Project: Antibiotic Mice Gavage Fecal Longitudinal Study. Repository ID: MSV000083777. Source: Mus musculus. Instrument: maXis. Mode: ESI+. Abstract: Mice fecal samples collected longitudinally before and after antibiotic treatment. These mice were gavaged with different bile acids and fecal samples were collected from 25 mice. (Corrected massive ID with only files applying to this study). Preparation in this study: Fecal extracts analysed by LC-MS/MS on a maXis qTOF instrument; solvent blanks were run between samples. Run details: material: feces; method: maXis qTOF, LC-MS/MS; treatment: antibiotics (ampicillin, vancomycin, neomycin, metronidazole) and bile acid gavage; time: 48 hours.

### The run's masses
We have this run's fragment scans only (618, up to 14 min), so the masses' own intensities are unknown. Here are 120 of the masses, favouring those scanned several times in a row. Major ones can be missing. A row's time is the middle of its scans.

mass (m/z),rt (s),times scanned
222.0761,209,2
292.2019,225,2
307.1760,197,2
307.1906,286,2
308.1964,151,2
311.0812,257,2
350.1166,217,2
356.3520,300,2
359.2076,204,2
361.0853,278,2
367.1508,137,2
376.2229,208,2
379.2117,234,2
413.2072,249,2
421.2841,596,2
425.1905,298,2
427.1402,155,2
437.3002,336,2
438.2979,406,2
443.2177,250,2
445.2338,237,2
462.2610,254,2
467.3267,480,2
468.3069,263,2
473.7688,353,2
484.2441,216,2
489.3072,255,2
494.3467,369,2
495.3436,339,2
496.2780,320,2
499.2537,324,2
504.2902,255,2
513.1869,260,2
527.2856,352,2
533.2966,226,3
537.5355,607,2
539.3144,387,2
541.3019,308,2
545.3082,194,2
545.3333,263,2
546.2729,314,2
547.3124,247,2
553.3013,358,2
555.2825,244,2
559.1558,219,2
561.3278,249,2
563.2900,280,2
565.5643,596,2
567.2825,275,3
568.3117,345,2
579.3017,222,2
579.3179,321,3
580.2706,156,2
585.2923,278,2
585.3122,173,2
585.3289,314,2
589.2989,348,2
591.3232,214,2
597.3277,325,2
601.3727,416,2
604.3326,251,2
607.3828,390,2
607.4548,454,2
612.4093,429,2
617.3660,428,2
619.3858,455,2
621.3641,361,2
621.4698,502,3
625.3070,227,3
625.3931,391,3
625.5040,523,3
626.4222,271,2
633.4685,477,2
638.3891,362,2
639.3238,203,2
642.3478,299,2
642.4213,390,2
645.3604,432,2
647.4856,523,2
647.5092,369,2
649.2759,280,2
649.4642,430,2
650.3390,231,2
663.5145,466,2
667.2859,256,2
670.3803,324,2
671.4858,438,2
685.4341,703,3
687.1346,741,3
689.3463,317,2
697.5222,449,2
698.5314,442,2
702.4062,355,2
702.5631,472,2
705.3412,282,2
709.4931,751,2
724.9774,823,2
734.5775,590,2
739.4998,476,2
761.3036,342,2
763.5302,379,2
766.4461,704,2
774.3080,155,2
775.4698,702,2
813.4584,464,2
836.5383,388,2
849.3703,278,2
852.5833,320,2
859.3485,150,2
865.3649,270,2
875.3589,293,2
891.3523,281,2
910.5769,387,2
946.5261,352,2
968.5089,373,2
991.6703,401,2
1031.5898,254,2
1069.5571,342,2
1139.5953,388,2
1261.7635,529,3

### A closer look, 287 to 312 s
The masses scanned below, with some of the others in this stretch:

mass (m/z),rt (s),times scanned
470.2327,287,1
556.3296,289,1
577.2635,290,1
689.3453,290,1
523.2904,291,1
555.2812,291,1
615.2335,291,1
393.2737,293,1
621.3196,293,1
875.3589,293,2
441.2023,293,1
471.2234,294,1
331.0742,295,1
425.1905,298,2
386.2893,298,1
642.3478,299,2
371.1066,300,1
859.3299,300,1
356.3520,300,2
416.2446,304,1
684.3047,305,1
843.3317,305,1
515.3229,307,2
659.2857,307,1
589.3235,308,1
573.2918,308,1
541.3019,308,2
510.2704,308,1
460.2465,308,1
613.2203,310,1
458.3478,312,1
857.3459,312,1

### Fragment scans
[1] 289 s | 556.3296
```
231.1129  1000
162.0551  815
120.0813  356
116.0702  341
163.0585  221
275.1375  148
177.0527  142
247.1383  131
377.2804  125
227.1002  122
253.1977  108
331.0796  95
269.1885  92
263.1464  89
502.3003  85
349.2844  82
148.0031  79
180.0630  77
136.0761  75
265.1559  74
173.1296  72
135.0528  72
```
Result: C29H50NO7S+; most likely C29H49NO7S as [M+H]+. No structure assigned. A better scan would help confirm this. Estimated probability 0.77.
Fragment ions:
- 116.0702 C5H10NO2+
- 120.0813 C8H10N+
- 136.0761 C8H10NO+
- 162.0551 C9H8NO2+
- 247.1383 C15H21NS+•
- 253.1977 C16H29S+
- 263.1464 C16H23OS+
- 269.1885 C19H25O+
- 502.3003 C29H44NO4S+ (3 H2O lost)

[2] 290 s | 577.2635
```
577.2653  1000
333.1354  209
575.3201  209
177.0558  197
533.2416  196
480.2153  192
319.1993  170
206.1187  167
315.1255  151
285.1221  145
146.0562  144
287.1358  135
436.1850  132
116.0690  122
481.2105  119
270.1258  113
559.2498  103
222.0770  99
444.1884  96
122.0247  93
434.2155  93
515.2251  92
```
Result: C29H38N4NaO7+; most likely C29H38N4O7 as [M+Na]+. No structure assigned. This ion alone may not settle the call. Estimated probability 0.81.
Fragment ions:
- 146.0562 C4H8N3O3+
- 222.0770 C11H12NO4+
- 559.2498 C29H36N4NaO6+ (H2O lost)
- 577.2653 precursor

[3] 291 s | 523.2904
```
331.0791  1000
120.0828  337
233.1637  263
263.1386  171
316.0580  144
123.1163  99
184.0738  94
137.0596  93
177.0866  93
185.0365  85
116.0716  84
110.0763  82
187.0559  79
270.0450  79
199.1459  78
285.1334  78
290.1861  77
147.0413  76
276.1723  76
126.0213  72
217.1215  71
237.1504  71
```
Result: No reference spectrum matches. No formula scored well. Small ions: 123.1163 C9H15+.

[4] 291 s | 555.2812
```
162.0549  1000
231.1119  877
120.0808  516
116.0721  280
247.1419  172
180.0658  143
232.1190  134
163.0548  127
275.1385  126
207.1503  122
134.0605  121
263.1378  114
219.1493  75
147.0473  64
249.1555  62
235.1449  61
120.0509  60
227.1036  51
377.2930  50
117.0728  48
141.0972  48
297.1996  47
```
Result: Comes out with scan 2, and the two masses fit one molecule, C29H38N4O7, as [M+Na]+ there and [M+H]+ here. The ion is then C29H39N4O7+.
Structure candidates for C29H38N4O7 [M+H]+, most likely first:
- 14% CC(C)CC(N)C(=O)NC(C(=O)NC(Cc1ccccc1)C(=O)N1CCCC1C(=O)O)C(O)c1ccc(O)cc1 (in silico)
- 3% CC(C)CC(NC(=O)C(N)C(O)c1ccc(O)cc1)C(=O)NC(Cc1ccccc1)C(=O)N1CCCC1C(=O)O (in silico)
- 83% none of these
Fragment ions:
- 120.0808 C8H10N+
- 134.0605 C8H8NO+
- 162.0549 C9H8NO2+
- 163.0548 C13H7+
- 180.0658 C9H10NO3+
- 219.1493 C13H19N2O+
- 227.1036 C10H15N2O4+
- 231.1119 C13H15N2O2+
- 232.1190 C10H18NO5+
- 235.1449 C13H19N2O2+
- 249.1555 C9H21N4O4+
- 263.1378 C14H19N2O3+
- 275.1385 C15H19N2O3+

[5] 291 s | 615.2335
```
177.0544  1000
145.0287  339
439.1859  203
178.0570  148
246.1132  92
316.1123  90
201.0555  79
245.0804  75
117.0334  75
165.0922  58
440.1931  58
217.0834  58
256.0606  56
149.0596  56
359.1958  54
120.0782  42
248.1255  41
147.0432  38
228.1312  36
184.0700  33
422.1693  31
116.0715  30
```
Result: Best ion formula, uncertain: C34H35N2O9+. Estimated probability 0.66.
Fragment ions:
- 117.0334 C8H5O+
- 145.0287 C9H5O2+
- 149.0596 C9H9O2+
- 177.0544 C10H9O3+
- 201.0555 C12H9O3+
- 245.0804 C14H13O4+
- 246.1132 C14H16NO3+
- 256.0606 C14H10NO4+
- 316.1123 C24H14N+
- 359.1958 C20H27N2O4+
- 439.1859 C24H27N2O6+

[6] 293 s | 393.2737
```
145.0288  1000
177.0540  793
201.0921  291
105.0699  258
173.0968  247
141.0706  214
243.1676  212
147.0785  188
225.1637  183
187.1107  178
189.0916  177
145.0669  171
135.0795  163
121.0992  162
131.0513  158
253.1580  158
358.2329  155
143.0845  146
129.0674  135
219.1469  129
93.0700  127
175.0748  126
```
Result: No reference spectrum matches. No formula scored well. Small ions: 143.0845 C11H11+, 141.0706 C11H9+, 105.0699 C8H9+, 93.0700 C7H9+.

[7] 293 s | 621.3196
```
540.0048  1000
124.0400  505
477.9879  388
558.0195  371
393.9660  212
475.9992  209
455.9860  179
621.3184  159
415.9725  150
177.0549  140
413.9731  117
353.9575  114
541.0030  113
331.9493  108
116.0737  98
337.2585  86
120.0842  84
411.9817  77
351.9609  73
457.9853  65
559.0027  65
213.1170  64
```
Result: Best ion formula, uncertain: C29H45N6O9+. A better scan would help confirm this. Much of the strong signal is not assigned to this ion.

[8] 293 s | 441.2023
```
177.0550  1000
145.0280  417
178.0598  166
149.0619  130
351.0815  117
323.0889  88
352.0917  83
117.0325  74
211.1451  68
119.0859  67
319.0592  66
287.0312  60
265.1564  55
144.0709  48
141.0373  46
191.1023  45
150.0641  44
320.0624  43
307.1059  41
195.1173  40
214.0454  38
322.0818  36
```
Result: [M+H]+ of C24H28N2O6; probably Diferuloyl putrescine, COc1cc(C=CC(=O)NCCCCNC(=O)C=Cc2ccc(O)c(OC)c2)ccc1O or a near isomer. Estimated probability 0.74. Likely class: Cinnamic acids and derivatives.
Structure candidates for C24H28N2O6 [M+H]+, most likely first:
- 45% Diferuloyl putrescine, COc1cc(C=CC(=O)NCCCCNC(=O)C=Cc2ccc(O)c(OC)c2)ccc1O
- 55% none of these
Fragment ions:
- 117.0325 C8H5O+
- 119.0859 C9H11+
- 145.0280 C9H5O2+
- 177.0550 C10H9O3+
- 191.1023 C7H15N2O4+
- 195.1173 C15H15+
- 211.1451 C11H19N2O2+
- 287.0312 C13H7N2O6+
- 307.1059 C18H15N2O3+
- 323.0889 C19H15O5+

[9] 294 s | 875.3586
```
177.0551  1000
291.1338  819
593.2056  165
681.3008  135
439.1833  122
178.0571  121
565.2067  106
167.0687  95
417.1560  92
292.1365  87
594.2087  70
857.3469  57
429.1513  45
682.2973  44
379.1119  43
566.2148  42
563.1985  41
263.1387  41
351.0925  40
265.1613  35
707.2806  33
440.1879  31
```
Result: Best ion formula, uncertain: C46H55N2O15+. Estimated probability 0.53.
Fragment ions:
- 177.0551 C10H9O3+
- 263.1387 C14H19N2O3+
- 291.1338 C15H19N2O4+
- 565.2067 C31H33O10+
- 566.2148 C34H32NO7+
- 857.3469 C46H53N2O14+ (H2O lost)

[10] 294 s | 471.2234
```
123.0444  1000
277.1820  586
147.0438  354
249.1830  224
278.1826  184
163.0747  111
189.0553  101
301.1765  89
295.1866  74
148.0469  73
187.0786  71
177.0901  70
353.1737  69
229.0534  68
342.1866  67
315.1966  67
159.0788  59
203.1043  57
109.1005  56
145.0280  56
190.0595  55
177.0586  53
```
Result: C23H35O10+; most likely C23H34O10 as [M+H]+. No structure assigned. Estimated probability 0.71.
Fragment ions:
- 109.1005 C8H13+
- 123.0444 C7H7O2+
- 145.0280 C9H5O2+
- 147.0438 C9H7O2+
- 163.0747 C10H11O2+
- 177.0901 C11H13O2+
- 189.0553 C11H9O3+
- 249.1830 C16H25O2+
- 315.1966 C20H27O3+
- 353.1737 C22H25O4+

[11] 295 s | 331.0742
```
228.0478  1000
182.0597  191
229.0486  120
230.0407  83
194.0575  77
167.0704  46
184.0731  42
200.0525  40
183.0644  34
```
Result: Best ion formula, uncertain: C16H15N2O4S+. Estimated probability 0.64.
Fragment ions:
- 167.0704 C9H11O3+
- 182.0597 C12H8NO+
- 200.0525 C12H10NS+
- 228.0478 C13H10NOS+

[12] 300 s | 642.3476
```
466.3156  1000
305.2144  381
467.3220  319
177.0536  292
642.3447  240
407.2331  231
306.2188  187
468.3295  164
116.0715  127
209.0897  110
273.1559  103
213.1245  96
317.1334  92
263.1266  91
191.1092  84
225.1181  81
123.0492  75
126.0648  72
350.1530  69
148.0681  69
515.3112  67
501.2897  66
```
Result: C32H52NO12+; most likely C32H51NO12 as [M+H]+. No structure assigned. A better scan would help confirm this. Estimated probability 0.75.
Structure candidates for C32H51NO12 [M+H]+, most likely first:
- 12% C[N+](C)(C)CC(CC(=O)[O-])OC(=O)CCCCCCCCCCCCc1cc(O)cc(OC2OC(C(=O)O)C(O)C(O)C2O)c1 (in silico)
- 88% none of these
Fragment ions:
- 116.0715 C5H10NO2+
- 177.0536 C10H9O3+
- 263.1266 C15H19O4+
- 305.2144 C22H27N+•
- 317.1334 C25H17+
- 350.1530 C25H20NO+
- 466.3156 C26H44NO6+
- 467.3220 C23H47O9+
- 468.3295 C26H46NO6+
- 501.2897 C22H45O12+
- 642.3447 precursor

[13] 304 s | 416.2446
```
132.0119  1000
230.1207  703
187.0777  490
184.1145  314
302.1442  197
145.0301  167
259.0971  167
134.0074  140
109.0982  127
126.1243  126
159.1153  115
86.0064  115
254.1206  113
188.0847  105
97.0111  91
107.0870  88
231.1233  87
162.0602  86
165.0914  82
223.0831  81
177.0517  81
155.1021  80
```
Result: Best ion formula, uncertain: C21H38NO5S+. A better scan would help confirm this. Estimated probability 0.74.
Fragment ions:
- 97.0111 C5H5S+
- 165.0914 C10H13O2+
- 184.1145 C10H18NS+
- 187.0777 C9H15O2S+
- 230.1207 C11H20NO2S+
- 254.1206 C13H20NO2S+

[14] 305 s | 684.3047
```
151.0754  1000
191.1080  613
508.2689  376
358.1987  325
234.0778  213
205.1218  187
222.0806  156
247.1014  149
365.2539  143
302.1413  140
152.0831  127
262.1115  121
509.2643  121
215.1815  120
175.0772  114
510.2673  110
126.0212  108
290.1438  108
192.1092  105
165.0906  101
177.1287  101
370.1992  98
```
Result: Best ion formula, uncertain: C33H50NO12S+. Estimated probability 0.68.
Structure candidates for C33H49NO12S [M+H]+, most likely first:
- 12% CC(=CCCC1(C)CCc2cc(OC3OC(C(=O)O)C(O)C(O)C3O)c(C)c(C)c2O1)CCC=C(C)CCC(=O)NCCS(=O)(=O)O (in silico)
- 88% none of these
Fragment ions:
- 126.0212 C2H8NO3S+
- 151.0754 C9H11O2+
- 152.0831 C9H12O2+•
- 165.0906 C10H13O2+
- 205.1218 C13H17O2+
- 215.1815 C13H27S+
- 234.0778 C9H16NO4S+
- 247.1014 C14H17NOS+•
- 262.1115 C11H20NO4S+
- 302.1413 C14H24NO4S+
- 365.2539 C18H37O7+
- 370.1992 C22H28NO4+

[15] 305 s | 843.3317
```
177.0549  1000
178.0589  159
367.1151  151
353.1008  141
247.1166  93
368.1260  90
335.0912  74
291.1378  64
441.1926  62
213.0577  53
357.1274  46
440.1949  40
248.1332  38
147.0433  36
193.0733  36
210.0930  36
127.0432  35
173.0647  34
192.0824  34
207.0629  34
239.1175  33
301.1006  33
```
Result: Best ion formula, uncertain: C45H51N2O14+. Estimated probability 0.53.
Fragment ions:
- 177.0549 C10H9O3+
- 247.1166 C11H19O6+
- 291.1378 C20H19O2+
- 353.1008 C20H17O6+
- 368.1260 C24H18NO3+

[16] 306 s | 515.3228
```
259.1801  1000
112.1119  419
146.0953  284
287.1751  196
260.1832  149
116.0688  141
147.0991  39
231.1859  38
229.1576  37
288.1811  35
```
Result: C28H43N4O5+; most likely C28H42N4O5 as [M+H]+. No structure assigned. Estimated probability 0.84.
Fragment ions:
- 112.1119 C7H14N+
- 146.0953 C10H12N+
- 259.1801 C16H23N2O+
- 287.1751 C17H23N2O2+

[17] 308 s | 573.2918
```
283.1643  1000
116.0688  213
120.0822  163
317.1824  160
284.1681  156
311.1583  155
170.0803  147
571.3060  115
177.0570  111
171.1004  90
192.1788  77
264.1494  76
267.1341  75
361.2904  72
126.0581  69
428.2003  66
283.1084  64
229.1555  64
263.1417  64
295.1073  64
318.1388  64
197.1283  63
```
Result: Best ion formula, uncertain: C29H41N4O8+. A better scan would help confirm this. Estimated probability 0.75.
Fragment ions:
- 170.0803 C8H12NO3+
- 171.1004 C9H15O3+
- 177.0570 C13H7N+•
- 197.1283 C10H17N2O2+
- 229.1555 C11H21N2O3+
- 263.1417 C19H19O+
- 264.1494 C17H18N3+
- 267.1341 C13H19N2O4+
- 283.1084 C16H15N2O3+
- 283.1643 C14H23N2O4+
- 295.1073 C17H15N2O3+
- 311.1583 C15H23N2O5+
- 317.1824 C13H25N4O5+
- 361.2904 C27H37+
- 428.2003 C19H30N3O8+

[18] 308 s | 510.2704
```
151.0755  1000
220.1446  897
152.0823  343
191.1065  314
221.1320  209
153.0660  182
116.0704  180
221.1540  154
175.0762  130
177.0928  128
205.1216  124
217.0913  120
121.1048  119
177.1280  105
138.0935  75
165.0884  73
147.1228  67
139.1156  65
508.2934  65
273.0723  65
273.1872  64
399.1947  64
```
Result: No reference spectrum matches. No formula scored well. Small ions: 147.1228 C5H15N4O+, 116.0704 C5H10NO2+.

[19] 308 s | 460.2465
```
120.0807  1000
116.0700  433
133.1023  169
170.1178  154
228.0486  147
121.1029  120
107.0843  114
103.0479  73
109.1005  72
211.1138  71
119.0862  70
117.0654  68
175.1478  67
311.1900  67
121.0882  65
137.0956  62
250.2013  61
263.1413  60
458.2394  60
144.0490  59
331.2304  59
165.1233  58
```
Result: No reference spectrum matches. No formula scored well. Small ions: 170.1178 C9H16NO2+, 120.0807 C8H10N+, 119.0862 C9H11+, 117.0654 C4H9N2O2+, 116.0700 C5H10NO2+, 109.1005 C8H13+.

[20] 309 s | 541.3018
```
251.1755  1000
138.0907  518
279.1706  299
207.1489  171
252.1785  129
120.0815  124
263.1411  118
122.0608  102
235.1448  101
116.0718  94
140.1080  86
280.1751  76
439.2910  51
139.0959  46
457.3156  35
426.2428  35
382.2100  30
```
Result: C29H41N4O6+; most likely C29H40N4O6 as [M+H]+. No structure assigned. Estimated probability 0.72.
Fragment ions:
- 120.0815 C8H10N+
- 122.0608 C7H8NO+
- 138.0907 C8H12NO+
- 207.1489 C12H19N2O+
- 235.1448 C13H19N2O2+
- 251.1755 C14H23N2O2+
- 279.1706 C15H23N2O3+

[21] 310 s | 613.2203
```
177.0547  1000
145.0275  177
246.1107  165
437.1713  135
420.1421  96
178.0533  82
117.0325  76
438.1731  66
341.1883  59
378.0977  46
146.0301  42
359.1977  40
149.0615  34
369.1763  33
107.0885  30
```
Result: Best ion formula, uncertain: C34H33N2O9+. Estimated probability 0.63.
Fragment ions:
- 117.0325 C8H5O+
- 145.0275 C9H5O2+
- 177.0547 C10H9O3+
- 246.1107 C14H16NO3+
- 341.1883 C25H25O+
- 378.0977 C21H16NO6+
- 420.1421 C24H22NO6+

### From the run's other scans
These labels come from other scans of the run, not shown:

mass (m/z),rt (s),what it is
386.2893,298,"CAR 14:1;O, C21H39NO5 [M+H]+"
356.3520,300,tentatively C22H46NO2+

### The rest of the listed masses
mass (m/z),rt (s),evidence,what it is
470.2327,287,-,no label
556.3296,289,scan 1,probably C29H49NO7S [M+H]+
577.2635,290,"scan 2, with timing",probably [M+Na]+ of the molecule that gives 555.2812 (C29H38N4O7)
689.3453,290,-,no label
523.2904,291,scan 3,no label
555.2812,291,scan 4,probably C29H38N4O7 [M+H]+
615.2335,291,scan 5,tentatively C34H35N2O9+
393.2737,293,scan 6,no label
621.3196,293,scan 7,tentatively C29H45N6O9+ (the spectrum may be mixed)
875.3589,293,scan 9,tentatively C46H55N2O15+
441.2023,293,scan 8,"likely Diferuloyl putrescine or an isomer, C24H28N2O6 [M+H]+"
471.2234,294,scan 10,probably C23H34O10 [M+H]+
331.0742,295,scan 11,tentatively C16H15N2O4S+
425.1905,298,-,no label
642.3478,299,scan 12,probably C32H51NO12 [M+H]+
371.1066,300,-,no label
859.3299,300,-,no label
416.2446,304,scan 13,tentatively C21H38NO5S+
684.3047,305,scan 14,tentatively C33H50NO12S+
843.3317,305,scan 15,tentatively C45H51N2O14+
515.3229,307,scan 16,probably C28H42N4O5 [M+H]+
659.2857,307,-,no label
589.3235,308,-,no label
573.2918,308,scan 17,tentatively C29H41N4O8+
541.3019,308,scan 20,probably C29H40N4O6 [M+H]+
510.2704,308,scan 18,no label
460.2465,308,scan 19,no label
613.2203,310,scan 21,tentatively C34H33N2O9+
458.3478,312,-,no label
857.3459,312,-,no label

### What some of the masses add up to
- At 291 s, 2 masses probably come from one molecule, C29H38N4O7: 555.2812 [M+H]+ and 577.2635 [M+Na]+.